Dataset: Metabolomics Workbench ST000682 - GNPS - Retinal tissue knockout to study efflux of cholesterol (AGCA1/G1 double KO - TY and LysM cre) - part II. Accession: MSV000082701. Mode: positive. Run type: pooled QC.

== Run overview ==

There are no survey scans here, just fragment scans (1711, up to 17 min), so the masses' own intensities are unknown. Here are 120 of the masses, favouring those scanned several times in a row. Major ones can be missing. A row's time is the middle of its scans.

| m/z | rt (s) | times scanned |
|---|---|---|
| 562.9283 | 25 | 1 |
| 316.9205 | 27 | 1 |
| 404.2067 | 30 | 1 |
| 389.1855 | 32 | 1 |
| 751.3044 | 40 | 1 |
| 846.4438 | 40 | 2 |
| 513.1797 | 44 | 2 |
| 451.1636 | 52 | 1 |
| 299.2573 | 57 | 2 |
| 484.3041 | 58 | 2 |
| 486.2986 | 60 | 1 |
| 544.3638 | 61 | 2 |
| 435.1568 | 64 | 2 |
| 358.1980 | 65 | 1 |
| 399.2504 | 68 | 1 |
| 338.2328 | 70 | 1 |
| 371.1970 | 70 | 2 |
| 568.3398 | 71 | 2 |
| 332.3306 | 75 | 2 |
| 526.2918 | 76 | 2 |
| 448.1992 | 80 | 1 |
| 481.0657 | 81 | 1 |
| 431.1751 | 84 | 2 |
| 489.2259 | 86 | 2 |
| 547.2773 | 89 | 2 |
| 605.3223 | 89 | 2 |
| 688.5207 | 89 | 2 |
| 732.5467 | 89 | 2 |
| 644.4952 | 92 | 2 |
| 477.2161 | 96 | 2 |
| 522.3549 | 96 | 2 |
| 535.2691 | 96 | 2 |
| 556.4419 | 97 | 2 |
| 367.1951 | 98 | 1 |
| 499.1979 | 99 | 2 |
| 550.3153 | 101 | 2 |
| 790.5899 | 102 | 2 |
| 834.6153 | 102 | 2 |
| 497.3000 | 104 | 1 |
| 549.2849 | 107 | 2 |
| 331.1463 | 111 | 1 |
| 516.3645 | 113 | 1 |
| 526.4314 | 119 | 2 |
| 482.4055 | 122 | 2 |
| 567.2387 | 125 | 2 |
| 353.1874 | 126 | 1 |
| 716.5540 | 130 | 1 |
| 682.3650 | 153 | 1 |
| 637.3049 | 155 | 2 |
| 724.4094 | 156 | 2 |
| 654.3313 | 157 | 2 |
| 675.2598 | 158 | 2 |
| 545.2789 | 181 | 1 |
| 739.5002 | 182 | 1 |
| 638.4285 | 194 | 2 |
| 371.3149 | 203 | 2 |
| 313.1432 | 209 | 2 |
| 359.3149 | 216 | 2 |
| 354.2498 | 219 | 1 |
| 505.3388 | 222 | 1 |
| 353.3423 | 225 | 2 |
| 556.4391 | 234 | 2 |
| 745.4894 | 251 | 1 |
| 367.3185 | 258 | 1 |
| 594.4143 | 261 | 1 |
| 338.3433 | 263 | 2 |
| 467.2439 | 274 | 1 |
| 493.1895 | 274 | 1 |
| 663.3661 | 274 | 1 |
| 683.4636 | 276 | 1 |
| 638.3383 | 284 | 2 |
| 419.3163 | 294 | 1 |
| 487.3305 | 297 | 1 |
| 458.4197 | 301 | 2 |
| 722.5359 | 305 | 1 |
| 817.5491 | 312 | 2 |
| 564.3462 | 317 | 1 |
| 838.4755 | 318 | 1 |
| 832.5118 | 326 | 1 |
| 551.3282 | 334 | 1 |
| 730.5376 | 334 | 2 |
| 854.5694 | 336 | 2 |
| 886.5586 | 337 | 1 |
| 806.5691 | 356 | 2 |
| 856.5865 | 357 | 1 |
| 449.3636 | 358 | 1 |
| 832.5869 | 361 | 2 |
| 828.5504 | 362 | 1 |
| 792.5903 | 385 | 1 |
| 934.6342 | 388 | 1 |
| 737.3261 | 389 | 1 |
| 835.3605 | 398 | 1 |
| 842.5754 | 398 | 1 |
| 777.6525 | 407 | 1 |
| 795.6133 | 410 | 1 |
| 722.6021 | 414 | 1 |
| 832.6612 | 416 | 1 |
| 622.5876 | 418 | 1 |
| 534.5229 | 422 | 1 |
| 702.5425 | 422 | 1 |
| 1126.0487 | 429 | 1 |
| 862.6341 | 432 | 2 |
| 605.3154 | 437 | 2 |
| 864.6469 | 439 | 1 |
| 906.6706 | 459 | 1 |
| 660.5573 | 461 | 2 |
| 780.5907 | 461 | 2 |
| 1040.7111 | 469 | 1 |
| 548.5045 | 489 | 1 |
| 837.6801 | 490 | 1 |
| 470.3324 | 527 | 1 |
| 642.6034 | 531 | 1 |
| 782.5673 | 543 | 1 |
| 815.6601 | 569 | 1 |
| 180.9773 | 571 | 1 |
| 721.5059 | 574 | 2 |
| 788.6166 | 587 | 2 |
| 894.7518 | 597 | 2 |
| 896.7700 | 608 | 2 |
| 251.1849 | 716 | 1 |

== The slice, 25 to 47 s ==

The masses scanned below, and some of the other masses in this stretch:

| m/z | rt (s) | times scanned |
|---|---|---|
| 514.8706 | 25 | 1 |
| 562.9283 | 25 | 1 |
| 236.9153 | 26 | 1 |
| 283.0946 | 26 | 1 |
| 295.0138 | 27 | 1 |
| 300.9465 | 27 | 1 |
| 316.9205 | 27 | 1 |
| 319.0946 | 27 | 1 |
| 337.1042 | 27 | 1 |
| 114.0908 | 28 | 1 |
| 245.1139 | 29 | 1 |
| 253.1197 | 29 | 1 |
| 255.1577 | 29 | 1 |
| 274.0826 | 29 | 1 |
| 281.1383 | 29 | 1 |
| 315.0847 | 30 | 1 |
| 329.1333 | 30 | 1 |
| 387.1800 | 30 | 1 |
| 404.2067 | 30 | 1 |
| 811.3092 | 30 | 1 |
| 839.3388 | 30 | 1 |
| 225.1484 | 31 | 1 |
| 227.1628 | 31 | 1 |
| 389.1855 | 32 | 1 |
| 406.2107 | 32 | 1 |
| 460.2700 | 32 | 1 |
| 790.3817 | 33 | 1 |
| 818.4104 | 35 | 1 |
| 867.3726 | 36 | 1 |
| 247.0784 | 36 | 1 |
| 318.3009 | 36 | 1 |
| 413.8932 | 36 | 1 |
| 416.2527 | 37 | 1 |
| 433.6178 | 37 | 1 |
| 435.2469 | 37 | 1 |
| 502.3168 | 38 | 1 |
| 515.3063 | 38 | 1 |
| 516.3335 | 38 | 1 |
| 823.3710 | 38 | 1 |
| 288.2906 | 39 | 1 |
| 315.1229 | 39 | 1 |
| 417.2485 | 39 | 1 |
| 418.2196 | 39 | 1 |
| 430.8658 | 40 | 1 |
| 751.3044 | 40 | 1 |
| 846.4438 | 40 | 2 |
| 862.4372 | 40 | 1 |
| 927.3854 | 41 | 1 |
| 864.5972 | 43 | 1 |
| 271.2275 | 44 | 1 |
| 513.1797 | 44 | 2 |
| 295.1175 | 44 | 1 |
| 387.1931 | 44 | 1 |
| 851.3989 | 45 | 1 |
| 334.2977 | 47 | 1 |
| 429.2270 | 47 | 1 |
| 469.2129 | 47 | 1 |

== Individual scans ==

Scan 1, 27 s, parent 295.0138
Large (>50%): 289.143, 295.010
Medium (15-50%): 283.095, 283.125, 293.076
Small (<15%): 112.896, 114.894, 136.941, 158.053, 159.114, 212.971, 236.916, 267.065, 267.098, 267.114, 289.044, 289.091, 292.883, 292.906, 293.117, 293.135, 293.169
Reads as inorganic or metal-containing ion. This scan alone may not settle the call. (p = 0.77)

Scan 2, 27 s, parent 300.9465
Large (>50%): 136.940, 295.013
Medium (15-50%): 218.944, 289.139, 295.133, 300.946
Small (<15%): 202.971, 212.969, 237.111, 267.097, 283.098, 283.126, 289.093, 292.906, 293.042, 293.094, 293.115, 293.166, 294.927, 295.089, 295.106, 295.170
Reads as inorganic or metal-containing ion. (p = 0.80)

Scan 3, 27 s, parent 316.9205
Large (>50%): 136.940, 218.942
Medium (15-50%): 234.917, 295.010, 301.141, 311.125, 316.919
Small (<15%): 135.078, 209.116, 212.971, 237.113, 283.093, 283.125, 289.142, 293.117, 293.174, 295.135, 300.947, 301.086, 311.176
Probably not a sample metabolite as such: salt cluster ion, C4H9O8PNaK2+. (p = 0.96)

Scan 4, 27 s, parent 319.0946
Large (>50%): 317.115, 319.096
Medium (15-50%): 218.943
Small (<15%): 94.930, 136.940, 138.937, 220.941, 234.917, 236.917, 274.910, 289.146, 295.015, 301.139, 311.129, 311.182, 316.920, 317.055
Ion formula C15H20KO5+; adduct and structure open. Another ion of the same compound would help confirm this.

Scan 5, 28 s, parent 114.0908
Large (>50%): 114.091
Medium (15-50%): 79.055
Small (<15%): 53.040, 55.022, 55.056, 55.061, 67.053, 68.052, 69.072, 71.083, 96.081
Tentative composition C6H12NO+. This spectrum alone may not be enough to confirm it.

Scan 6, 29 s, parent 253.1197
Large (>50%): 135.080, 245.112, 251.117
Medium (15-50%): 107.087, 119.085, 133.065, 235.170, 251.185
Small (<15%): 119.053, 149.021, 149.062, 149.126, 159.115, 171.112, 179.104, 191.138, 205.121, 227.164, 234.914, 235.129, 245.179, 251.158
Tentative composition C12H17N2O4+. This spectrum alone may not be enough to confirm it. Much of the strong signal is not assigned to this ion.

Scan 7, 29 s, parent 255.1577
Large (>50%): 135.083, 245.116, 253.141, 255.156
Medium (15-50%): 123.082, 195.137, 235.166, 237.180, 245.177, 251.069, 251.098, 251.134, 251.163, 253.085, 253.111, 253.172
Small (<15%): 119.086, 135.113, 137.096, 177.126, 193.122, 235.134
Losses from the precursor: C2H4O2 to 195.137. Fragments with one fitting formula: 119.086 C9H11+. No confident formula. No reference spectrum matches.

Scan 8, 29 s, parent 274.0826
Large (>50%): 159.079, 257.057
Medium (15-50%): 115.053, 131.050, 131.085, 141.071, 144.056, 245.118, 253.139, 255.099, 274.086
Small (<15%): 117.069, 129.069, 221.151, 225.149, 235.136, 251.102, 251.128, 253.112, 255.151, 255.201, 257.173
Losses from the precursor: NH3 to 257.057. Ranked ion formulas (unconfirmed): C13H12N3O4+, score 0.89. Top candidate: [M+H]+ of C13H11N3O4. Under C13H12N3O4+: assigned ions: 257.057 C13H9N2O4+, 144.056 C8H6N3+, 141.071 C11H9+, 131.085 C10H11+, 131.050 C9H7O+, 129.069 C10H9+. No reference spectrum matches.

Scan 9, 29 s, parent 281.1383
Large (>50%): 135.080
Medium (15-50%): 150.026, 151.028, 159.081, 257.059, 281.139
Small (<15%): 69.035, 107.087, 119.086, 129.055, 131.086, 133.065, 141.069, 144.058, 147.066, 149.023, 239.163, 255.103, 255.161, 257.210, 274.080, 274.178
Likely formula C15H20O5 ([M+H]+, ion C15H21O5+). (p = 0.71).
Peaks: 281.139 C15H21O5+ precursor; 159.081 C11H11O+ (C4H10O4 lost); 149.023 C8H5O3+ (C7H16O2 lost); 147.066 C6H11O4+ (C9H10O lost); 135.080 C9H11O+ (C6H10O4 lost); 133.065 C9H9O+ (C6H12O4 lost); 129.055 C6H9O3+ (C9H12O2 lost); 119.086 C9H11+ (C6H10O5 lost); 107.087 C8H11+ (C7H10O5 lost)

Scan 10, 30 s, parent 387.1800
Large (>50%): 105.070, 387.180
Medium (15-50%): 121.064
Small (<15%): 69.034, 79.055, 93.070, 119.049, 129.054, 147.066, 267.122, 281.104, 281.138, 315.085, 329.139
Likely formula C22H26O6 ([M+H]+, ion C22H27O6+). (p = 0.89).
Candidates for C22H26O6 [M+H]+, with the chance of each: 0.51 Cc1ccc(C2OC3COC(c4ccc(C)cc4)OC3C(C(O)CO)O2)cc1; 0.05 Cc1ccc(C2OCC(C3OC(c4ccc(C)cc4)OC3C(O)CO)O2)cc1; 0.04 Cc1ccc(C2OCC(C(O)C(O)C3COC(c4ccc(C)cc4)O3)O2)cc1; 0.40 not listed
Peaks: 387.180 C22H27O6+ precursor; 329.139 C19H21O5+ (C3H6O lost); 315.085 C17H15O6+ (C5H12 lost); 281.138 C15H21O5+ (C7H6O lost); 267.122 C14H19O5+ (C8H8O lost); 121.064 C8H9O+; 119.049 C8H7O+; 105.070 C8H9+

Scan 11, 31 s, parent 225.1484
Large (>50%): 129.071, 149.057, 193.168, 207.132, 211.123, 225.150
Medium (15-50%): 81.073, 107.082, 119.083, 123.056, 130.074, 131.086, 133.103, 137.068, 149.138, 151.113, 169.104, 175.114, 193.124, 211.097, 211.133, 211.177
Tentative composition C13H21O3+. Much of the strong signal is not assigned to this ion.

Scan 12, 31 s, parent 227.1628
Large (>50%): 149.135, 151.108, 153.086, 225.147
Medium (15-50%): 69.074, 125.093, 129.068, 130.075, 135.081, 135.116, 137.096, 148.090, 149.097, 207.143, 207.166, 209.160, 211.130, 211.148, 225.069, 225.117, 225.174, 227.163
Tentative composition C13H23O3+. This scan alone may not settle the call. Much of the strong signal is not assigned to this ion.

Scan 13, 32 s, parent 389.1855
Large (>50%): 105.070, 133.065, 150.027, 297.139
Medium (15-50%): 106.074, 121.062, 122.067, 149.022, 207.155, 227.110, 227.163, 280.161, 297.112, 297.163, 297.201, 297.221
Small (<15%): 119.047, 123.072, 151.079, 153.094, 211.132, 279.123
Fragments with one fitting formula: 105.070 C8H9+. No confident formula. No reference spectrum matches.

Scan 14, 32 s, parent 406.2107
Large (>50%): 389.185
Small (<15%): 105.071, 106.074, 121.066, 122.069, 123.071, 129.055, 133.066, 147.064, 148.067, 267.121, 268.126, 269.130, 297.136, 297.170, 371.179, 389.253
Losses from the precursor: NH3 to 389.185. Fragments with one fitting formula: 121.066 C8H9O+, 105.071 C8H9+. Ranked ion formulas (unconfirmed): C22H29N3NaO3+, score 0.25. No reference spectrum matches.

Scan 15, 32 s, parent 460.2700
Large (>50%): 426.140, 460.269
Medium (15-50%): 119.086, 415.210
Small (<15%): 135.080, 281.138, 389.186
Losses from the precursor: C2H7N to 415.210. Fragments with one fitting formula: 119.086 C9H11+. No confident formula. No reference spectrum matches.

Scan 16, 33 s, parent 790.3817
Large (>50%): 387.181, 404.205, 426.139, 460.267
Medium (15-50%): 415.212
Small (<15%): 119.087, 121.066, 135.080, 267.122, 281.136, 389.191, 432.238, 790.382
Comes out with scan 10, and together they fit one molecule, C22H26O6, as [M+H]+ there and [2M+NH4]+ here. That would make the ion C44H56NO12+.
Peaks: 790.382 C44H56NO12+ precursor; 426.139 C19H24NO10+; 415.212 C24H31O6+; 389.191 C29H25O+; 387.181 C22H27O6+; 267.122 C14H19O5+

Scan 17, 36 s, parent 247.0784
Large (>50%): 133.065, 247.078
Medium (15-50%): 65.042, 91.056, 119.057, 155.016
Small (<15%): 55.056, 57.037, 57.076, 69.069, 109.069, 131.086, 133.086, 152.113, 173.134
Tentative composition C14H15O2S+. (p = 0.75). Likely class: Benzene and substituted derivatives. This scan alone may not settle the call.
Candidates for C14H14O2S [M+H]+, with the chance of each: 0.27 1-methyl-4-(4-methylphenyl)sulfonylbenzene, Cc1ccc(S(=O)(=O)c2ccc(C)cc2)cc1; 0.73 not listed
Peaks: 247.078 C14H15O2S+ precursor; 155.016 C7H7O2S+ (C7H8 lost); 133.065 C9H9O+ (C5H6OS lost)

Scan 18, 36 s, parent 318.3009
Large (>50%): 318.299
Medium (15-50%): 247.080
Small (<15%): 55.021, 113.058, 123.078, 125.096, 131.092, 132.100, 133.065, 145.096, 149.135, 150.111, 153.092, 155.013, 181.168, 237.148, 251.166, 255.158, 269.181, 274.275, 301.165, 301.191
Tentative composition C18H40NO3+.

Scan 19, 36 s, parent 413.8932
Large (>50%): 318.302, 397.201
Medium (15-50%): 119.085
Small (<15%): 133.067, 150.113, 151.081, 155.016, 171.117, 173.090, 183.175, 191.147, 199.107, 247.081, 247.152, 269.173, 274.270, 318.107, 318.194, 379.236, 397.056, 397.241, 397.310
Fragments with one fitting formula: 171.117 C13H15+, 150.113 C6H16NO3+. No confident formula. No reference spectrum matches.

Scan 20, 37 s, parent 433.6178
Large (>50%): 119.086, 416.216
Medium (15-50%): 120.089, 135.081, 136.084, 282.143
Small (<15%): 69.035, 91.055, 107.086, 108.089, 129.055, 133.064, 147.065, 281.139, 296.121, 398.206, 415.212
Fragments with one fitting formula: 119.086 C9H11+, 107.086 C8H11+. No confident formula. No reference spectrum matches.

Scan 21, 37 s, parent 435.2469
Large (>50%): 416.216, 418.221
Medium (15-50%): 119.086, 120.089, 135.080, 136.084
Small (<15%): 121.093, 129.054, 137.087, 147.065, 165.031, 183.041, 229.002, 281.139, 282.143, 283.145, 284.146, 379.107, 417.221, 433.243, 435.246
Losses from the precursor: NH3 to 418.221. Fragments with one fitting formula: 119.086 C9H11+. No confident formula. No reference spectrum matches.

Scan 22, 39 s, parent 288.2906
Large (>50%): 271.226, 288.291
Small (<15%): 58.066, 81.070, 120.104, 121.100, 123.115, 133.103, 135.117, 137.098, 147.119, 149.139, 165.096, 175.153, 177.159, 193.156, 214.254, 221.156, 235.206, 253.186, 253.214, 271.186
Fragments with one fitting formula: 81.070 C6H9+. No confident formula. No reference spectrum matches.

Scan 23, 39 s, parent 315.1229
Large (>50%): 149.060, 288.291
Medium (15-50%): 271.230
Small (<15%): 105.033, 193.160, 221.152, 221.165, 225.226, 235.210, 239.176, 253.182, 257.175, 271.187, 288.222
Likely formula C18H18O5 ([M+H]+, ion C18H19O5+). (p = 0.83).
Candidates for C18H18O5 [M+H]+, with the chance of each: 0.42 Diethylene glycol dibenzoate, O=C(OCCOCCOC(=O)c1ccccc1)c1ccccc1; 0.58 not listed
Peaks: 149.060 C9H9O2+ (C9H10O3 lost)

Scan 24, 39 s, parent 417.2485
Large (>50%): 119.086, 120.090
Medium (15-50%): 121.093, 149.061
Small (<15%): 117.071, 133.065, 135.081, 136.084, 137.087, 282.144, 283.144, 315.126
Fragments with one fitting formula: 135.081 C9H11O+, 119.086 C9H11+. No confident formula. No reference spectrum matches.

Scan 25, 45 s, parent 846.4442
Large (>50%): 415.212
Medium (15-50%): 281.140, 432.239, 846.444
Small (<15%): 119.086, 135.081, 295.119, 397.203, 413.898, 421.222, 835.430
Fragments with one fitting formula: 135.081 C9H11O+, 119.086 C9H11+. No confident formula. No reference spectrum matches.

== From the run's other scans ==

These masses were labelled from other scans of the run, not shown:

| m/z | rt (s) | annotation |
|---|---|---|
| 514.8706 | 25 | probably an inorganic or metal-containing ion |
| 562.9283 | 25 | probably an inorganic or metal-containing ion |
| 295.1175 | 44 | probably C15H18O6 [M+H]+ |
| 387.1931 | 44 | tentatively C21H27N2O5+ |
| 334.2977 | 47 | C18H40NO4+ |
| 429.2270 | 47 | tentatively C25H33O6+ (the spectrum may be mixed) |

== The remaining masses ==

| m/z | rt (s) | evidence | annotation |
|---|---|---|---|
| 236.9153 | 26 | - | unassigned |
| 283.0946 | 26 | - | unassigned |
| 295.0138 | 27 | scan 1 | probably an inorganic or metal-containing ion |
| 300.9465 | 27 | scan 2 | probably an inorganic or metal-containing ion |
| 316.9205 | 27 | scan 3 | probably a salt cluster ion |
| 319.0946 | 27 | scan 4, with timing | probably [M+K]+ of the molecule that gives 281.1383 (C15H20O5) |
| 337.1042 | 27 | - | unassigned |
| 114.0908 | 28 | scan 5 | tentatively C6H12NO+ |
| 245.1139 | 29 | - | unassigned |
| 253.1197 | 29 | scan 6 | tentatively C12H17N2O4+ (the spectrum may be mixed) |
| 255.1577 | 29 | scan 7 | unassigned |
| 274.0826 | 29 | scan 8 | unassigned |
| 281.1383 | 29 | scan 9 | probably C15H20O5 [M+H]+ |
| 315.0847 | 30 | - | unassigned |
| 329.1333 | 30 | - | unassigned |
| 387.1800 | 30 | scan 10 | probably C22H26O6 [M+H]+ |
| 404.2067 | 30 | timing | probably [M+NH4]+ of the molecule that gives 387.1800 (C22H26O6) |
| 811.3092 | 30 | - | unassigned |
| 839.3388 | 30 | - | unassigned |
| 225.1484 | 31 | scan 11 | tentatively C13H21O3+ (the spectrum may be mixed) |
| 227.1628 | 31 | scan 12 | tentatively C13H23O3+ (the spectrum may be mixed) |
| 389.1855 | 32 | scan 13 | unassigned |
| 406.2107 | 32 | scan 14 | unassigned |
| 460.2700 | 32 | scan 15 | unassigned |
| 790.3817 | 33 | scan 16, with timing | probably [2M+NH4]+ of the molecule that gives 387.1800 (C22H26O6) |
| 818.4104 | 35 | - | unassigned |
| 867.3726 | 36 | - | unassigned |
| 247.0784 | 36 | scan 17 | tentatively C14H15O2S+ |
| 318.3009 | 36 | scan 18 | tentatively C18H40NO3+ |
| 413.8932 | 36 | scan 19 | unassigned |
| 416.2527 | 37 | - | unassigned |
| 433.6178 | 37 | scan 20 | unassigned |
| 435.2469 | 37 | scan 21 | unassigned |
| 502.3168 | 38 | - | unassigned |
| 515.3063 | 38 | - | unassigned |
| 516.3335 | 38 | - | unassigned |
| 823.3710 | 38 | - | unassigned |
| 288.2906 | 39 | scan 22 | unassigned |
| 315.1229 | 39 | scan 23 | probably C18H18O5 [M+H]+ |
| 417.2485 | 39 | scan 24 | unassigned |
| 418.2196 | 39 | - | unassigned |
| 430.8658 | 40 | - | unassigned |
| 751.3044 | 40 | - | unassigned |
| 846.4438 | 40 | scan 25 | unassigned |
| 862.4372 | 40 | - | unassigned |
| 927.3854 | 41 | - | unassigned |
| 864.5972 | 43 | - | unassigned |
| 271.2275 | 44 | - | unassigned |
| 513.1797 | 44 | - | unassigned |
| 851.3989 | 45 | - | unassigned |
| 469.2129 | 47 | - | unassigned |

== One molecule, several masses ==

- At 29 s, 2 masses probably come from one molecule, C15H20O5: 281.1383 [M+H]+ and 319.0946 [M+K]+.
- At 30 s, 3 masses probably come from one molecule, C22H26O6: 387.1800 [M+H]+, 404.2067 [M+NH4]+ and 790.3817 [2M+NH4]+.